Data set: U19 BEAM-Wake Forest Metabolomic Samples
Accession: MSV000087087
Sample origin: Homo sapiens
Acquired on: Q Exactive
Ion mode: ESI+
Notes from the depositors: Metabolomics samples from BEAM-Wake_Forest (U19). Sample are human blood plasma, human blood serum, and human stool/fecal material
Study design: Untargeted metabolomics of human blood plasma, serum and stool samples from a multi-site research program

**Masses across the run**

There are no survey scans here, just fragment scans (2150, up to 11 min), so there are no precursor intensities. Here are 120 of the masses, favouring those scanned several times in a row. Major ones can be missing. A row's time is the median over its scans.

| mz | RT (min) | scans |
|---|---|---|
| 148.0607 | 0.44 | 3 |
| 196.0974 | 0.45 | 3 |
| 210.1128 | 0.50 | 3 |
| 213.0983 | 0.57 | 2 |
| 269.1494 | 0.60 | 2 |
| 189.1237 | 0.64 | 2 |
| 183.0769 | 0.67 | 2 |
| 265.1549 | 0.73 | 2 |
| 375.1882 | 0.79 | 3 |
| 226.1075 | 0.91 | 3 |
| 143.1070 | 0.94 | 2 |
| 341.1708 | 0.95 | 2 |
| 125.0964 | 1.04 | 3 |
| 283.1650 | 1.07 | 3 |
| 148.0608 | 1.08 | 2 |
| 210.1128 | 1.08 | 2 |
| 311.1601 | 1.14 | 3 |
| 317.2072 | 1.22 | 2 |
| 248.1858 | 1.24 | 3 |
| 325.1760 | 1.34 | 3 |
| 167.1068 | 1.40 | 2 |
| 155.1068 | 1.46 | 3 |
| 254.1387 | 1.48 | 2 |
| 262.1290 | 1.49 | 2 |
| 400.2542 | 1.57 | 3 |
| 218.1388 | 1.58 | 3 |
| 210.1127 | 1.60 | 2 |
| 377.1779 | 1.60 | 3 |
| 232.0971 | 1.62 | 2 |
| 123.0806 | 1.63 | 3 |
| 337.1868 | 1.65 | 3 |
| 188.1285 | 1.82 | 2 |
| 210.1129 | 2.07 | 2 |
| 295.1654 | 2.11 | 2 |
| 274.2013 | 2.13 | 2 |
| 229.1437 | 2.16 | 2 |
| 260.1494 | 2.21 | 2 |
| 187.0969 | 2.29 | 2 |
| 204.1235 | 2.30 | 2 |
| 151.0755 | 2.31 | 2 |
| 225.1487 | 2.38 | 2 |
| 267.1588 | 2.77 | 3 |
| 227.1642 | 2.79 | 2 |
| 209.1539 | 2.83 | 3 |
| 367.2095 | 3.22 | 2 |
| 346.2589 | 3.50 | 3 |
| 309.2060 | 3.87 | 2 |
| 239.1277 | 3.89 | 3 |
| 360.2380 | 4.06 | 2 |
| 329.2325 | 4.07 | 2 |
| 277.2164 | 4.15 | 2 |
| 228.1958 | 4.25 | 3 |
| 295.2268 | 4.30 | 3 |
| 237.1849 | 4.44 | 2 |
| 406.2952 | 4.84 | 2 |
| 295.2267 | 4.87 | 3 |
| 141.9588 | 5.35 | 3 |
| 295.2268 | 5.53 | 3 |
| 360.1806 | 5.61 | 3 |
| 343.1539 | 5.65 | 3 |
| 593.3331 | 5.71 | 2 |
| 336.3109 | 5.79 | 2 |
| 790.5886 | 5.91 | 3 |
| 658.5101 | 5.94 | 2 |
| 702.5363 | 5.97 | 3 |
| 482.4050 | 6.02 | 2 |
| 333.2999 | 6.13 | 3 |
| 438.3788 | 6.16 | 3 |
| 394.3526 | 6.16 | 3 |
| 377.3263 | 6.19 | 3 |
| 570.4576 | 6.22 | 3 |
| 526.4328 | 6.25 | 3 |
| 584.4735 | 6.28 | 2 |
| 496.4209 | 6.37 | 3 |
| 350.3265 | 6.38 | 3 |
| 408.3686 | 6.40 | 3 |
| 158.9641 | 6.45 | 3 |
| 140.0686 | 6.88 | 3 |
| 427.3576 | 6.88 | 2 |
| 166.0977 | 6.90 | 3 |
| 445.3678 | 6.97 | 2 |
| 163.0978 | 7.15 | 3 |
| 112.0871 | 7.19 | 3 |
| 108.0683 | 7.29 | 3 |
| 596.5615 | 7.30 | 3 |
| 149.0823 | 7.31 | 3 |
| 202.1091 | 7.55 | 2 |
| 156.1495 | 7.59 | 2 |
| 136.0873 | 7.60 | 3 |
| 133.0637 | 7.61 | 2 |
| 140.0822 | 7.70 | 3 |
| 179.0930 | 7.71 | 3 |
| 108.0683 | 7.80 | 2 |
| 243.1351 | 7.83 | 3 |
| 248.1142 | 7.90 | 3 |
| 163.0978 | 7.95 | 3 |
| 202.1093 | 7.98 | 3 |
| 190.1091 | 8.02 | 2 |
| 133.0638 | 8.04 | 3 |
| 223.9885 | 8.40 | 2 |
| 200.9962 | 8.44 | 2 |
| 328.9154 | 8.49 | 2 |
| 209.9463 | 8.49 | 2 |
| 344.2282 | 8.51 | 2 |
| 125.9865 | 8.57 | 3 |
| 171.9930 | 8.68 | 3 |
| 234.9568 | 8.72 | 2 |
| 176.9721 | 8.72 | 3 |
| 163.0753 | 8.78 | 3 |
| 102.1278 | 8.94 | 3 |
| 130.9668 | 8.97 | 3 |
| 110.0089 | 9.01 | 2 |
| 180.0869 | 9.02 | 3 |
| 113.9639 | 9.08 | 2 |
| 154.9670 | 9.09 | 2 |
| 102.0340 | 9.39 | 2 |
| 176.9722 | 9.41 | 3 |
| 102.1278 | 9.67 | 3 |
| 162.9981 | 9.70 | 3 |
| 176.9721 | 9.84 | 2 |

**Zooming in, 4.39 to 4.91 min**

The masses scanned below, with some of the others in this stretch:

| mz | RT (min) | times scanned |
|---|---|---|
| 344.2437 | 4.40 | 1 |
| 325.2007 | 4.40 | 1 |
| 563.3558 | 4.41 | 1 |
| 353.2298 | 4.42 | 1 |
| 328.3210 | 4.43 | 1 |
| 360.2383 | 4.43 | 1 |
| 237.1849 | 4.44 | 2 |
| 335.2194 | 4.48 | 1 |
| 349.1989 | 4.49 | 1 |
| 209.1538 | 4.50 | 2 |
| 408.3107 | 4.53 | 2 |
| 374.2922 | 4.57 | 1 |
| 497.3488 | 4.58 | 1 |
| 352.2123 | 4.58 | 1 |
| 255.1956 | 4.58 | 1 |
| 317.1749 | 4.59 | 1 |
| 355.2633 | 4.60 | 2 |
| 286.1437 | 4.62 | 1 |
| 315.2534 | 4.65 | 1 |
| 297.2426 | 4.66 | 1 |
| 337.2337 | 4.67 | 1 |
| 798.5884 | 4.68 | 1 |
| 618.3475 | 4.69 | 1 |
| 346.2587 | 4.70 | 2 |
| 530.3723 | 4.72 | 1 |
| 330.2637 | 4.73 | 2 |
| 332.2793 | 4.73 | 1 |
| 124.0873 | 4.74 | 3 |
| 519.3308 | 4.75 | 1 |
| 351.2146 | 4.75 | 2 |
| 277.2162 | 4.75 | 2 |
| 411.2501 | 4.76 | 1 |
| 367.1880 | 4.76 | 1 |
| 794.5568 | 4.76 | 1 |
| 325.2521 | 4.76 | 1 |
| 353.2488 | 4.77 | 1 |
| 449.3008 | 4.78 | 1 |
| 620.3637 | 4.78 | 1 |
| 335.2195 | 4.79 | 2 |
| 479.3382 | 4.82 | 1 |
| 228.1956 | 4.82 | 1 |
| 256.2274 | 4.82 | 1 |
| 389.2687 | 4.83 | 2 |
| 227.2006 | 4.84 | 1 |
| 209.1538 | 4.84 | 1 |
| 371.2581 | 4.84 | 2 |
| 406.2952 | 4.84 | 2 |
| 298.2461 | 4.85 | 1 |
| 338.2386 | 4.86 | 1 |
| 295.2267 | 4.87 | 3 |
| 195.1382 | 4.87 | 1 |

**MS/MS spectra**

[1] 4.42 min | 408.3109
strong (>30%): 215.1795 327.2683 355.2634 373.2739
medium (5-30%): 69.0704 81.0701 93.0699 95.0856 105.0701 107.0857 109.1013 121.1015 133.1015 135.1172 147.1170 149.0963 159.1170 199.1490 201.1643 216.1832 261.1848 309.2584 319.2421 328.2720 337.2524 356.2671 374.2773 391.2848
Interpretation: Likely 12-Ketolithocholic acid, CC(CCC(=O)O)C1CCC2C3CCC4CC(O)CCC4(C)C3CC(=O)C12C or a close isomer (C24H38O4, [M+NH4]+). Estimated probability 0.83.
Structure candidates for C24H38O4 [M+NH4]+, most likely first: 0.28 12-Ketolithocholic acid, CC(CCC(=O)O)C1CCC2C3CCC4CC(O)CCC4(C)C3CC(=O)C12C; 0.13 3a,7k-chenodeoxy-cholic-acid, CC(CCC(=O)O)C1CCC2C3C(=O)CC4CC(O)CCC4(C)C3CCC12C; 0.05 3beta-Hydroxy-11-oxo-5beta-cholan-24-oic Acid, CC(CCC(=O)O)C1CCC2C3CCC4CC(O)CCC4(C)C3C(=O)CC12C; 0.04 7beta-Hydroxy-12-oxo-5beta-cholan-24-oic Acid, CC(CCC(=O)O)C1CCC2C3C(O)CC4CCCCC4(C)C3CC(=O)C12C; 0.04 CC(CCC(=O)O)C1CCC2C3CC(=O)C4CC(O)CCC4(C)C3CCC12C; 0.46 something else
Assigned peaks: 391.2848 = C24H39O4+ (loss of NH3); 373.2739 = C24H37O3+ (loss of H2O + NH3); 355.2634 = C24H35O2+ (loss of 2 H2O + NH3); 337.2524 = C24H33O+; 327.2683 = C23H35O+; 319.2421 = C24H31+; 309.2584 = C23H33+; 261.1848 = C17H25O2+ (loss of C7H17NO2); 215.1795 = C16H23+ (loss of C8H19NO4); 201.1643 = C15H21+; 199.1490 = C15H19+; 159.1170 = C12H15+; 149.0963 = C10H13O+; 147.1170 = C11H15+; 135.1172 = C10H15+; 133.1015 = C10H13+; 121.1015 = C9H13+; 109.1013 = C8H13+; 107.0857 = C8H11+; 105.0701 = C8H9+; 95.0856 = C7H11+; 93.0699 = C7H9+; 81.0701 = C6H9+; 69.0704 = C5H9+

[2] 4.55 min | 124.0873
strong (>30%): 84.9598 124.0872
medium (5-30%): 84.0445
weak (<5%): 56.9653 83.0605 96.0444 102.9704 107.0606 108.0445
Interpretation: Tentative composition C6H10N3+. This spectrum alone may not be enough to confirm it.

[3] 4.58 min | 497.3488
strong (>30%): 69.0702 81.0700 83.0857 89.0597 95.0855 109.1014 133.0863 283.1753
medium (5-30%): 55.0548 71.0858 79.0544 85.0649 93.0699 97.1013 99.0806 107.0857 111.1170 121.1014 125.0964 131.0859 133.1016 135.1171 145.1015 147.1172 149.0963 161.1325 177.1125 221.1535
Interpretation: Low-mass fragments fit 161.1325 C12H17+, 149.0963 C10H13O+, 147.1172 C11H15+, 145.1015 C11H13+, 135.1171 C10H15+, 133.1016 C10H13+, 133.0863 C6H13O3+, 131.0859 C10H11+, 125.0964 C8H13O+, 121.1014 C9H13+, 111.1170 C8H15+, 109.1014 C8H13+, 107.0857 C8H11+, 99.0806 C6H11O+, 97.1013 C7H13+, 95.0855 C7H11+, 93.0699 C7H9+, 89.0597 C4H9O2+, 85.0649 C5H9O+, 83.0857 C6H11+, 81.0700 C6H9+, 79.0544 C6H7+, 71.0858 C5H11+, 69.0702 C5H9+, 55.0548 C4H7+. Formula candidates: C28H49O7+, score 0.37. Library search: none. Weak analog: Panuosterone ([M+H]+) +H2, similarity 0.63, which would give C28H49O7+.

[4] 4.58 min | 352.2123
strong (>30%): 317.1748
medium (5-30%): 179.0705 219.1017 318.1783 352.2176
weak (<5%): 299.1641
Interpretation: Likely formula C19H26O5 ([M+NH4]+, ion C19H30NO5+). Estimated probability 0.99.
Assigned peaks: 317.1748 = C19H25O4+ (loss of H2O + NH3); 299.1641 = C19H23O3+ (loss of 2 H2O + NH3); 219.1017 = C13H15O3+ (loss of C6H15NO2); 179.0705 = C10H11O3+ (loss of C9H19NO2)

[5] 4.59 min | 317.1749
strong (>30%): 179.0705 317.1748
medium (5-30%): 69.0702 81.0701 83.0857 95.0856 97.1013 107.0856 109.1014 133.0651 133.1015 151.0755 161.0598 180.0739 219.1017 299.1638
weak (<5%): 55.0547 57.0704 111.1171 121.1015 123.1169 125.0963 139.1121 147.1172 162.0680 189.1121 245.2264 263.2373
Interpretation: Comes out with scan 4, and the two masses fit one molecule, C19H26O5, as [M+NH4]+ there and [M+H-H2O]+ here. That would make the ion C19H25O4+.
Assigned peaks: 317.1748 = C19H25O4+ precursor; 299.1638 = C19H23O3+ (loss of H2O); 219.1017 = C13H15O3+ (loss of C6H10O); 189.1121 = C9H17O4+ (loss of C10H8); 179.0705 = C10H11O3+ (loss of C9H14O); 161.0598 = C10H9O2+ (loss of C9H16O2); 151.0755 = C9H11O2+ (loss of C10H14O2); 147.1172 = C11H15+ (loss of C8H10O4); 139.1121 = C9H15O+ (loss of C10H10O3); 133.1015 = C10H13+ (loss of C9H12O4); 133.0651 = C9H9O+ (loss of C10H16O3); 125.0963 = C8H13O+ (loss of C11H12O3); 123.1169 = C9H15+ (loss of C10H10O4); 121.1015 = C9H13+ (loss of C10H12O4); 111.1171 = C8H15+; 109.1014 = C8H13+; 107.0856 = C8H11+; 97.1013 = C7H13+; 95.0856 = C7H11+; 83.0857 = C6H11+; 81.0701 = C6H9+; 69.0702 = C5H9+; 57.0704 = C4H9+; 55.0547 = C4H7+

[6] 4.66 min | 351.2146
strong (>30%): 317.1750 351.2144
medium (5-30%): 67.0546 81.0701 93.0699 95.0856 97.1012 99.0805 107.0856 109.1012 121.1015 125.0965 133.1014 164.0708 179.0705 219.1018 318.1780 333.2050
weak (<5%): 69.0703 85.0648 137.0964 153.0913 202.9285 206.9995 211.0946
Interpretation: Tentative composition C18H32NaO5+.

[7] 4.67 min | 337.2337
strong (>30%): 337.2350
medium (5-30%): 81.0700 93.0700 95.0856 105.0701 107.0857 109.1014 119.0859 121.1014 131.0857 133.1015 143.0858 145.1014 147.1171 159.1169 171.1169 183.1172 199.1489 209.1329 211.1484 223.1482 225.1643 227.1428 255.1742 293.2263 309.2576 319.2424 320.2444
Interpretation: Tentative composition C18H34NaO4+. Another ion of the same compound would help confirm this. Estimated probability 0.84.
Assigned peaks: 337.2350 = C18H34NaO4+ precursor; 199.1489 = C15H19+; 171.1169 = C13H15+; 159.1169 = C12H15+; 147.1171 = C11H15+; 145.1014 = C11H13+; 143.0858 = C11H11+; 133.1015 = C10H13+; 131.0857 = C10H11+; 121.1014 = C9H13+; 119.0859 = C9H11+; 109.1014 = C8H13+; 107.0857 = C8H11+; 105.0701 = C8H9+; 95.0856 = C7H11+; 93.0700 = C7H9+; 81.0700 = C6H9+

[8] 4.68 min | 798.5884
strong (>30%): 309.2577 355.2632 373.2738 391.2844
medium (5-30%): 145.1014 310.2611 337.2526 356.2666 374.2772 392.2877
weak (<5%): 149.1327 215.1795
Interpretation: Likely 12-Ketolithocholic acid, CC(CCC(=O)O)C1CCC2C3CCC4CC(O)CCC4(C)C3CC(=O)C12C or a close isomer (C24H38O4, [2M+NH4]+). Estimated probability 0.75. Likely class: Steroids and steroid derivatives. Another ion of the same compound would help confirm this.
Assigned peaks: 391.2844 = C24H39O4+; 373.2738 = C24H37O3+; 355.2632 = C24H35O2+; 337.2526 = C24H33O+; 309.2577 = C23H33+; 215.1795 = C16H23+; 149.1327 = C11H17+; 145.1014 = C11H13+

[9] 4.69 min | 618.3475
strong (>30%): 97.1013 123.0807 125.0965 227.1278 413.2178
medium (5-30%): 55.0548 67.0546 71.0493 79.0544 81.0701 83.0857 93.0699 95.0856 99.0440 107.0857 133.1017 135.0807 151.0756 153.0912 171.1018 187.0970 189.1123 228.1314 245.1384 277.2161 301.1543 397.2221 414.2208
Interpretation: Low-mass fragments fit 171.1018 C9H15O3+, 151.0756 C9H11O2+, 135.0807 C9H11O+, 133.1017 C10H13+, 125.0965 C8H13O+, 123.0807 C8H11O+, 107.0857 C8H11+, 99.0440 C5H7O2+, 97.1013 C7H13+, 95.0856 C7H11+, 93.0699 C7H9+, 83.0857 C6H11+, 81.0701 C6H9+, 79.0544 C6H7+, 71.0493 C4H7O+, 67.0546 C5H7+, 55.0548 C4H7+. Formula candidates: C30H52NO12+, score 0.39. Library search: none.

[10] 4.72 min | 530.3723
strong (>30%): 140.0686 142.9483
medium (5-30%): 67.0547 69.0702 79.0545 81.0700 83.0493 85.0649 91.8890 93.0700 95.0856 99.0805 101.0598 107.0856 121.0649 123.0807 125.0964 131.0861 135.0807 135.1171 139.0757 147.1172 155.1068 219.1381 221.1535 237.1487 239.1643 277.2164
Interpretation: Low-mass fragments fit 155.1068 C9H15O2+, 147.1172 C11H15+, 139.0757 C8H11O2+, 135.1171 C10H15+, 135.0807 C9H11O+, 131.0861 C10H11+, 125.0964 C8H13O+, 123.0807 C8H11O+, 121.0649 C8H9O+, 107.0856 C8H11+, 101.0598 C5H9O2+, 99.0805 C6H11O+, 95.0856 C7H11+, 93.0700 C7H9+, 85.0649 C5H9O+, 83.0493 C5H7O+, 81.0700 C6H9+, 79.0545 C6H7+, 69.0702 C5H9+, 67.0547 C5H7+. Formula: undetermined. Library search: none.

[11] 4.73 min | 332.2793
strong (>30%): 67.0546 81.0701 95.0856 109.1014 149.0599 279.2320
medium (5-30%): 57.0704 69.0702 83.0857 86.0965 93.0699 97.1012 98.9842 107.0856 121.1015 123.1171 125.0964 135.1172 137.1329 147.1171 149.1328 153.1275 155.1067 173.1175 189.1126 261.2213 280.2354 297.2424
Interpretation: Likely formula C18H34O4 ([M+NH4]+, ion C18H38NO4+). Estimated probability 0.97.
Assigned peaks: 297.2424 = C18H33O3+ (loss of H2O + NH3); 279.2320 = C18H31O2+ (loss of 2 H2O + NH3); 261.2213 = C18H29O+; 189.1126 = C9H17O4+ (loss of C9H21N); 173.1175 = C9H17O3+ (loss of C9H21NO); 155.1067 = C9H15O2+; 153.1275 = C10H17O+; 149.1328 = C11H17+; 147.1171 = C11H15+; 137.1329 = C10H17+; 135.1172 = C10H15+; 125.0964 = C8H13O+; 123.1171 = C9H15+; 121.1015 = C9H13+; 109.1014 = C8H13+; 107.0856 = C8H11+; 97.1012 = C7H13+; 95.0856 = C7H11+; 93.0699 = C7H9+; 83.0857 = C6H11+; 81.0701 = C6H9+; 69.0702 = C5H9+; 67.0546 = C5H7+; 57.0704 = C4H9+

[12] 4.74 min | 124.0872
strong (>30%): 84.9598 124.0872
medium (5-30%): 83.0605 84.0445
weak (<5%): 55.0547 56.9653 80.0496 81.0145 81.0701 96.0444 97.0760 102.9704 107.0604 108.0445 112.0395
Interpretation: Tentative composition C6H10N3+. This spectrum alone may not be enough to confirm it.

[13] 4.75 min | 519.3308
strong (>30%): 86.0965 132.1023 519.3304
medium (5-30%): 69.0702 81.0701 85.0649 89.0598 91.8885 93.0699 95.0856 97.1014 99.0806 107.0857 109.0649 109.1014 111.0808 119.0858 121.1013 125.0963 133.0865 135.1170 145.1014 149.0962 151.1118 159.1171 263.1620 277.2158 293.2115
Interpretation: Low-mass fragments fit 159.1171 C12H15+, 151.1118 C10H15O+, 149.0962 C10H13O+, 145.1014 C11H13+, 135.1170 C10H15+, 133.0865 C6H13O3+, 132.1023 C6H14NO2+, 125.0963 C8H13O+, 121.1013 C9H13+, 119.0858 C9H11+, 111.0808 C7H11O+, 109.1014 C8H13+, 109.0649 C7H9O+, 107.0857 C8H11+, 99.0806 C6H11O+, 97.1014 C7H13+, 95.0856 C7H11+, 93.0699 C7H9+, 89.0598 C4H9O2+, 86.0965 C5H12N+, 85.0649 C5H9O+, 81.0701 C6H9+, 69.0702 C5H9+. Formula: undetermined. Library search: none.

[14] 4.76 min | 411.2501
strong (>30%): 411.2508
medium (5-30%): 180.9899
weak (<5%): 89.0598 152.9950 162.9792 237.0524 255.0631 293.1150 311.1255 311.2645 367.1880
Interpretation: Likely formula C24H36O4 ([M+Na]+, ion C24H36NaO4+). Another ion of the same compound would help confirm this. Estimated probability 0.82.
Assigned peaks: 411.2508 = C24H36NaO4+ precursor; 367.1880 = C21H28NaO4+ (loss of C3H8); 311.1255 = C17H20NaO4+ (loss of C7H16); 255.0631 = C13H12NaO4+ (loss of C11H24)

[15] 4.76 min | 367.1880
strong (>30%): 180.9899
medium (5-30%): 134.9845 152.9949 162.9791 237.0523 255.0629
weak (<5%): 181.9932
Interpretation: Likely formula C16H31O7P ([M+H]+, ion C16H32O7P+). Estimated probability 0.94.
Structure candidates for C16H31O7P [M+H]+, most likely first: 0.07 CCCCOC(=O)CC(C(=O)O)P(=O)(OCCCC)OCCCC (in silico); 0.05 CCCCOC(=O)CC(C(=O)OCCCC)P(=O)(OCC)OCC (in silico); 0.88 something else
Assigned peaks: 255.0629 = C8H16O7P+ (loss of C8H16); 237.0523 = C8H14O6P+ (loss of C8H18O); 180.9899 = C4H6O6P+ (loss of C12H26O); 162.9791 = C4H4O5P+; 152.9949 = C3H6O5P+; 134.9845 = C3H4O4P+

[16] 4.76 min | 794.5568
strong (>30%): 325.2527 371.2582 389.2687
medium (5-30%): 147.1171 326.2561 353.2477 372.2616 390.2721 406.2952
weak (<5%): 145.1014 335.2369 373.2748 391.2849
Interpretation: Likely formula C24H36O4 ([2M+NH4]+, ion C48H76NO8+). Another ion of the same compound would help confirm this. Estimated probability 0.76.
Assigned peaks: 406.2952 = C24H40NO4+; 391.2849 = C24H39O4+; 389.2687 = C24H37O4+; 373.2748 = C24H37O3+; 371.2582 = C24H35O3+; 353.2477 = C24H33O2+; 335.2369 = C24H31O+; 325.2527 = C23H33O+; 147.1171 = C11H15+; 145.1014 = C11H13+

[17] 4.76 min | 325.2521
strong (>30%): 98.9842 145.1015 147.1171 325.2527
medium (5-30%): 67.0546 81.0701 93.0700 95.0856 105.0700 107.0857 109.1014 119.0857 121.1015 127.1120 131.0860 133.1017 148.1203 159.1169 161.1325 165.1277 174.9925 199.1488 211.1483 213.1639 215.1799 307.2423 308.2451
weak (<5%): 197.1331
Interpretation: Ion formula C23H33O+; adduct and structure open. A better scan would help confirm this. Estimated probability 0.93.
Assigned peaks: 325.2527 = C23H33O+ precursor; 307.2423 = C23H31+ (loss of H2O); 215.1799 = C16H23+ (loss of C7H10O); 213.1639 = C16H21+ (loss of C7H12O); 211.1483 = C16H19+ (loss of C7H14O); 199.1488 = C15H19+ (loss of C8H14O); 197.1331 = C15H17+ (loss of C8H16O); 165.1277 = C11H17O+ (loss of C12H16); 161.1325 = C12H17+ (loss of C11H16O); 159.1169 = C12H15+ (loss of C11H18O); 147.1171 = C11H15+ (loss of C12H18O); 145.1015 = C11H13+ (loss of C12H20O); 133.1017 = C10H13+ (loss of C13H20O); 131.0860 = C10H11+ (loss of C13H22O); 127.1120 = C8H15O+ (loss of C15H18); 121.1015 = C9H13+; 119.0857 = C9H11+; 109.1014 = C8H13+; 107.0857 = C8H11+; 105.0700 = C8H9+; 95.0856 = C7H11+; 93.0700 = C7H9+; 81.0701 = C6H9+; 67.0546 = C5H7+

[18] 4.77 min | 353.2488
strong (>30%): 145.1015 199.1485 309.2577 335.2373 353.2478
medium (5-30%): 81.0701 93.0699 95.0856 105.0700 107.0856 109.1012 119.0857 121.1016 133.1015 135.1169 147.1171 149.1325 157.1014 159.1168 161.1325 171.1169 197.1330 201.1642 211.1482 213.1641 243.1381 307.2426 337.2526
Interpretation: Tentative composition C24H33O2+. A better scan would help confirm this. Estimated probability 0.80.
Assigned peaks: 353.2478 = C24H33O2+ precursor; 335.2373 = C24H31O+ (loss of H2O); 309.2577 = C23H33+ (loss of CO2); 307.2426 = C23H31+ (loss of CH2O2); 243.1381 = C16H19O2+ (loss of C8H14); 213.1641 = C16H21+ (loss of C8H12O2); 211.1482 = C16H19+ (loss of C8H14O2); 201.1642 = C15H21+ (loss of C9H12O2); 199.1485 = C15H19+ (loss of C9H14O2); 197.1330 = C15H17+ (loss of C9H16O2); 171.1169 = C13H15+ (loss of C11H18O2); 161.1325 = C12H17+ (loss of C12H16O2); 159.1168 = C12H15+ (loss of C12H18O2); 157.1014 = C12H13+ (loss of C12H20O2); 149.1325 = C11H17+; 147.1171 = C11H15+; 145.1015 = C11H13+; 135.1169 = C10H15+; 133.1015 = C10H13+; 121.1016 = C9H13+; 119.0857 = C9H11+; 109.1012 = C8H13+; 107.0856 = C8H11+; 105.0700 = C8H9+; 95.0856 = C7H11+; 93.0699 = C7H9+; 81.0701 = C6H9+

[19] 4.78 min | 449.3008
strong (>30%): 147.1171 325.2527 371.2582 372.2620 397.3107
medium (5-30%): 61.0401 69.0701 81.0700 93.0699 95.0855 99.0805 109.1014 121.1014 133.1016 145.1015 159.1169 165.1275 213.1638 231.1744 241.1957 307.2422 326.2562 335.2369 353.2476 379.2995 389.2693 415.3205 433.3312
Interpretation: Formula candidates: C25H41N2O5+, score 0.68. Under C25H41N2O5+: peaks explained: 389.2693 C24H37O4+, 371.2582 C24H35O3+, 353.2476 C24H33O2+, 335.2369 C24H31O+, 325.2527 C23H33O+, 307.2422 C23H31+, 241.1957 C18H25+, 231.1744 C16H23O+, 213.1638 C16H21+, 165.1275 C11H17O+, 159.1169 C12H15+, 147.1171 C11H15+, 145.1015 C11H13+, 133.1016 C10H13+, 121.1014 C9H13+, 109.1014 C8H13+, 99.0805 C6H11O+, 95.0855 C7H11+, 93.0699 C7H9+, 81.0700 C6H9+, 69.0701 C5H9+. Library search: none.

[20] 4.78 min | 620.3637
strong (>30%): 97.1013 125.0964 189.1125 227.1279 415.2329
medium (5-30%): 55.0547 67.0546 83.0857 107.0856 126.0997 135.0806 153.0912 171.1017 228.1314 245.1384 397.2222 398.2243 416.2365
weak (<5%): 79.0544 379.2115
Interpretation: Tentative composition C30H54NO12+.
Assigned peaks: 415.2329 = C21H35O8+; 397.2222 = C21H33O7+; 245.1384 = C12H21O5+; 227.1279 = C12H19O4+; 189.1125 = C9H17O4+; 171.1017 = C9H15O3+; 153.0912 = C9H13O2+; 135.0806 = C9H11O+; 125.0964 = C8H13O+; 107.0856 = C8H11+; 97.1013 = C7H13+; 83.0857 = C6H11+; 79.0544 = C6H7+; 67.0546 = C5H7+; 55.0547 = C4H7+

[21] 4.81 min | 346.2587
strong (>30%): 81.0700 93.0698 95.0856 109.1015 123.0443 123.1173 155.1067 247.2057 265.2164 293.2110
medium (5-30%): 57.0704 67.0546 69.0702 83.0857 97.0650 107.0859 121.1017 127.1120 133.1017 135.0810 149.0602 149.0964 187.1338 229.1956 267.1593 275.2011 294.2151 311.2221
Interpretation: Likely formula C18H32O5 ([M+NH4]+, ion C18H36NO5+). Estimated probability 0.98.
Assigned peaks: 311.2221 = C18H31O4+ (loss of H2O + NH3); 293.2110 = C18H29O3+ (loss of 2 H2O + NH3); 275.2011 = C18H27O2+; 265.2164 = C17H29O2+; 247.2057 = C17H27O+; 229.1956 = C17H25+; 187.1338 = C10H19O3+ (loss of C8H17NO2); 155.1067 = C9H15O2+ (loss of C9H21NO3); 149.0964 = C10H13O+; 149.0602 = C9H9O2+; 135.0810 = C9H11O+; 133.1017 = C10H13+; 127.1120 = C8H15O+; 123.1173 = C9H15+; 123.0443 = C7H7O2+; 121.1017 = C9H13+; 109.1015 = C8H13+; 107.0859 = C8H11+; 97.0650 = C6H9O+; 95.0856 = C7H11+; 93.0698 = C7H9+; 83.0857 = C6H11+; 81.0700 = C6H9+; 69.0702 = C5H9+; 67.0546 = C5H7+; 57.0704 = C4H9+

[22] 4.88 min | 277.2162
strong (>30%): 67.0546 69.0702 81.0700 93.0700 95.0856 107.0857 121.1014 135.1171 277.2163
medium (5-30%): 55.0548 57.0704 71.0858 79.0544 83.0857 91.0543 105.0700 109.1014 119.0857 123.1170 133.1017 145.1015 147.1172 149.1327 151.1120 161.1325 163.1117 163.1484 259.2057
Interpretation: Ion formula C18H29O2+; adduct and structure open. Estimated probability 1.00.
Assigned peaks: 277.2163 = C18H29O2+ precursor; 259.2057 = C18H27O+ (loss of H2O); 163.1484 = C12H19+ (loss of C6H10O2); 163.1117 = C11H15O+ (loss of C7H14O); 161.1325 = C12H17+ (loss of C6H12O2); 151.1120 = C10H15O+ (loss of C8H14O); 149.1327 = C11H17+ (loss of C7H12O2); 147.1172 = C11H15+ (loss of C7H14O2); 145.1015 = C11H13+ (loss of C7H16O2); 135.1171 = C10H15+ (loss of C8H14O2); 133.1017 = C10H13+ (loss of C8H16O2); 123.1170 = C9H15+ (loss of C9H14O2); 121.1014 = C9H13+ (loss of C9H16O2); 119.0857 = C9H11+ (loss of C9H18O2); 109.1014 = C8H13+ (loss of C10H16O2); 107.0857 = C8H11+ (loss of C10H18O2); 105.0700 = C8H9+ (loss of C10H20O2); 95.0856 = C7H11+ (loss of C11H18O2); 93.0700 = C7H9+ (loss of C11H20O2); 91.0543 = C7H7+ (loss of C11H22O2); 83.0857 = C6H11+ (loss of C12H18O2); 81.0700 = C6H9+ (loss of C12H20O2); 79.0544 = C6H7+ (loss of C12H22O2); 71.0858 = C5H11+; 69.0702 = C5H9+; 67.0546 = C5H7+; 57.0704 = C4H9+; 55.0548 = C4H7+

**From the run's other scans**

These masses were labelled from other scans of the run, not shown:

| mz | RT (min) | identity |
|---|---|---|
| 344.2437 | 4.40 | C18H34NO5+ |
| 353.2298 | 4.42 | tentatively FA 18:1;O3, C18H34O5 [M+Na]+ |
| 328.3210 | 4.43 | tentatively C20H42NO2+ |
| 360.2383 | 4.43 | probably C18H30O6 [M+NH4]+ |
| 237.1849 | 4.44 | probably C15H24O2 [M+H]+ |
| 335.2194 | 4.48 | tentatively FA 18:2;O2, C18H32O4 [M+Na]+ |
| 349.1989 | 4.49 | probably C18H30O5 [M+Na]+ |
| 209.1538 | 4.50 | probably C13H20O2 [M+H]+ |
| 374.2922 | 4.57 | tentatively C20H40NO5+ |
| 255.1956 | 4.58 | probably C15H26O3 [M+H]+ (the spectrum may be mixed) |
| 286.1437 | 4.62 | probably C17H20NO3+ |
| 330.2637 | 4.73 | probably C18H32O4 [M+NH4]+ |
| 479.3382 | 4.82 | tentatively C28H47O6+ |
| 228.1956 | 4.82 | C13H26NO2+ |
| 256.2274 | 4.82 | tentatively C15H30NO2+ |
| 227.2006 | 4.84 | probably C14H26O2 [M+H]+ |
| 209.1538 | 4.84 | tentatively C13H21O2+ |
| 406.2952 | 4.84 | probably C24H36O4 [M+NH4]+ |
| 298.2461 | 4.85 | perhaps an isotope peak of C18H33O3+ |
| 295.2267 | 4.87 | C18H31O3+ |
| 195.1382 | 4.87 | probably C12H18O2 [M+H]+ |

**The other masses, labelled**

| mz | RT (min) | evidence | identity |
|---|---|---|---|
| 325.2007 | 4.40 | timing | probably [M+H-H2O]+ of the molecule that gives 360.2383 (C18H30O6) |
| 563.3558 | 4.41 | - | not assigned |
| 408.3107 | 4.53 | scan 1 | likely 12-Ketolithocholic acid or an isomer, C24H38O4 [M+NH4]+ |
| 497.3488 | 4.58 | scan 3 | not assigned |
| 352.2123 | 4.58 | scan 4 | probably C19H26O5 [M+NH4]+ |
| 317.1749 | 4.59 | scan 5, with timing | probably [M+H-H2O]+ of the molecule that gives 352.2123 (C19H26O5) |
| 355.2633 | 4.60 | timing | probably [M+H-2H2O]+ of the molecule that gives 408.3107 (likely 12-Ketolithocholic acid or an isomer) |
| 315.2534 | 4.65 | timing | probably [M+H]+ of the molecule that gives 332.2793 (C18H34O4) |
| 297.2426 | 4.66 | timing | probably [M+H-H2O]+ of the molecule that gives 332.2793 (C18H34O4) |
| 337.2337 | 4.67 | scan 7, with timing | probably [M+Na]+ of the molecule that gives 332.2793 (C18H34O4) |
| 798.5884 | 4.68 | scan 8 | likely 12-Ketolithocholic acid or an isomer, C24H38O4 [2M+NH4]+ |
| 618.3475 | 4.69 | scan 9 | not assigned |
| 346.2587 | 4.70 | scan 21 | probably C18H32O5 [M+NH4]+ |
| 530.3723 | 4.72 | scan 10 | not assigned |
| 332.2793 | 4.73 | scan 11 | probably C18H34O4 [M+NH4]+ |
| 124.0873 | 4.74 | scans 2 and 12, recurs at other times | tentatively C6H10N3+ (perhaps background, or a peak's tail) |
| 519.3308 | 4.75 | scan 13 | not assigned |
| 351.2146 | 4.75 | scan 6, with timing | probably [M+Na]+ of the molecule that gives 346.2587 (C18H32O5) |
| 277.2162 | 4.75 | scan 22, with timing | probably [M+H-2H2O]+ of the molecule that gives 330.2637 (C18H32O4) |
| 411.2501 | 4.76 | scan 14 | probably C24H36O4 [M+Na]+ |
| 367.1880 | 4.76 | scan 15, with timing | probably C16H31O7P [M+H]+, though it may just be [M+K]+ of the molecule that gives 346.2587 (C18H32O5) |
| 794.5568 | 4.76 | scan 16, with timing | probably [2M+NH4]+ of the molecule that gives 406.2952 (C24H36O4) |
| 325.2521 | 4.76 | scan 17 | probably C23H33O+ |
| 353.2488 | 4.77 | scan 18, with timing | probably [M+H-2H2O]+ of the molecule that gives 406.2952 (C24H36O4) |
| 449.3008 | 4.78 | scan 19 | not assigned |
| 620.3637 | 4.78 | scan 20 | tentatively C30H54NO12+ |
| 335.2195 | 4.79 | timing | probably [M+Na]+ of the molecule that gives 330.2637 (C18H32O4) |
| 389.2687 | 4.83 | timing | probably [M+H]+ of the molecule that gives 411.2501 (C24H36O4) |
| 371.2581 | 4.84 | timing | probably [M+H-H2O]+ of the molecule that gives 406.2952 (C24H36O4) |
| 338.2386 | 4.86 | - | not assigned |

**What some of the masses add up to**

- At 4.43 min, 2 masses probably come from one molecule, C18H30O6: 360.2383 [M+NH4]+ and 325.2007 [M+H-H2O]+.
- At 4.53 min, 2 masses probably come from one molecule, likely 12-Ketolithocholic acid or an isomer (C24H38O4): 408.3107 [M+NH4]+ and 355.2633 [M+H-2H2O]+.
- At 4.58 min, 2 masses probably come from one molecule, C19H26O5: 352.2123 [M+NH4]+ and 317.1749 [M+H-H2O]+.
- At 4.70 min, 2 masses probably come from one molecule, C18H32O5: 346.2587 [M+NH4]+ and 351.2146 [M+Na]+.
- At 4.73 min, 3 masses probably come from one molecule, C18H32O4: 330.2637 [M+NH4]+, 335.2195 [M+Na]+ and 277.2162 [M+H-2H2O]+.
- At 4.73 min, 4 masses probably come from one molecule, C18H34O4: 332.2793 [M+NH4]+, 315.2534 [M+H]+, 337.2337 [M+Na]+ and 297.2426 [M+H-H2O]+.
- At 4.76 min, 2 masses probably come from one molecule, C24H36O4: 411.2501 [M+Na]+ and 389.2687 [M+H]+.
- At 4.84 min, 4 masses probably come from one molecule, C24H36O4: 406.2952 [M+NH4]+, 371.2581 [M+H-H2O]+, 353.2488 [M+H-2H2O]+ and 794.5568 [2M+NH4]+.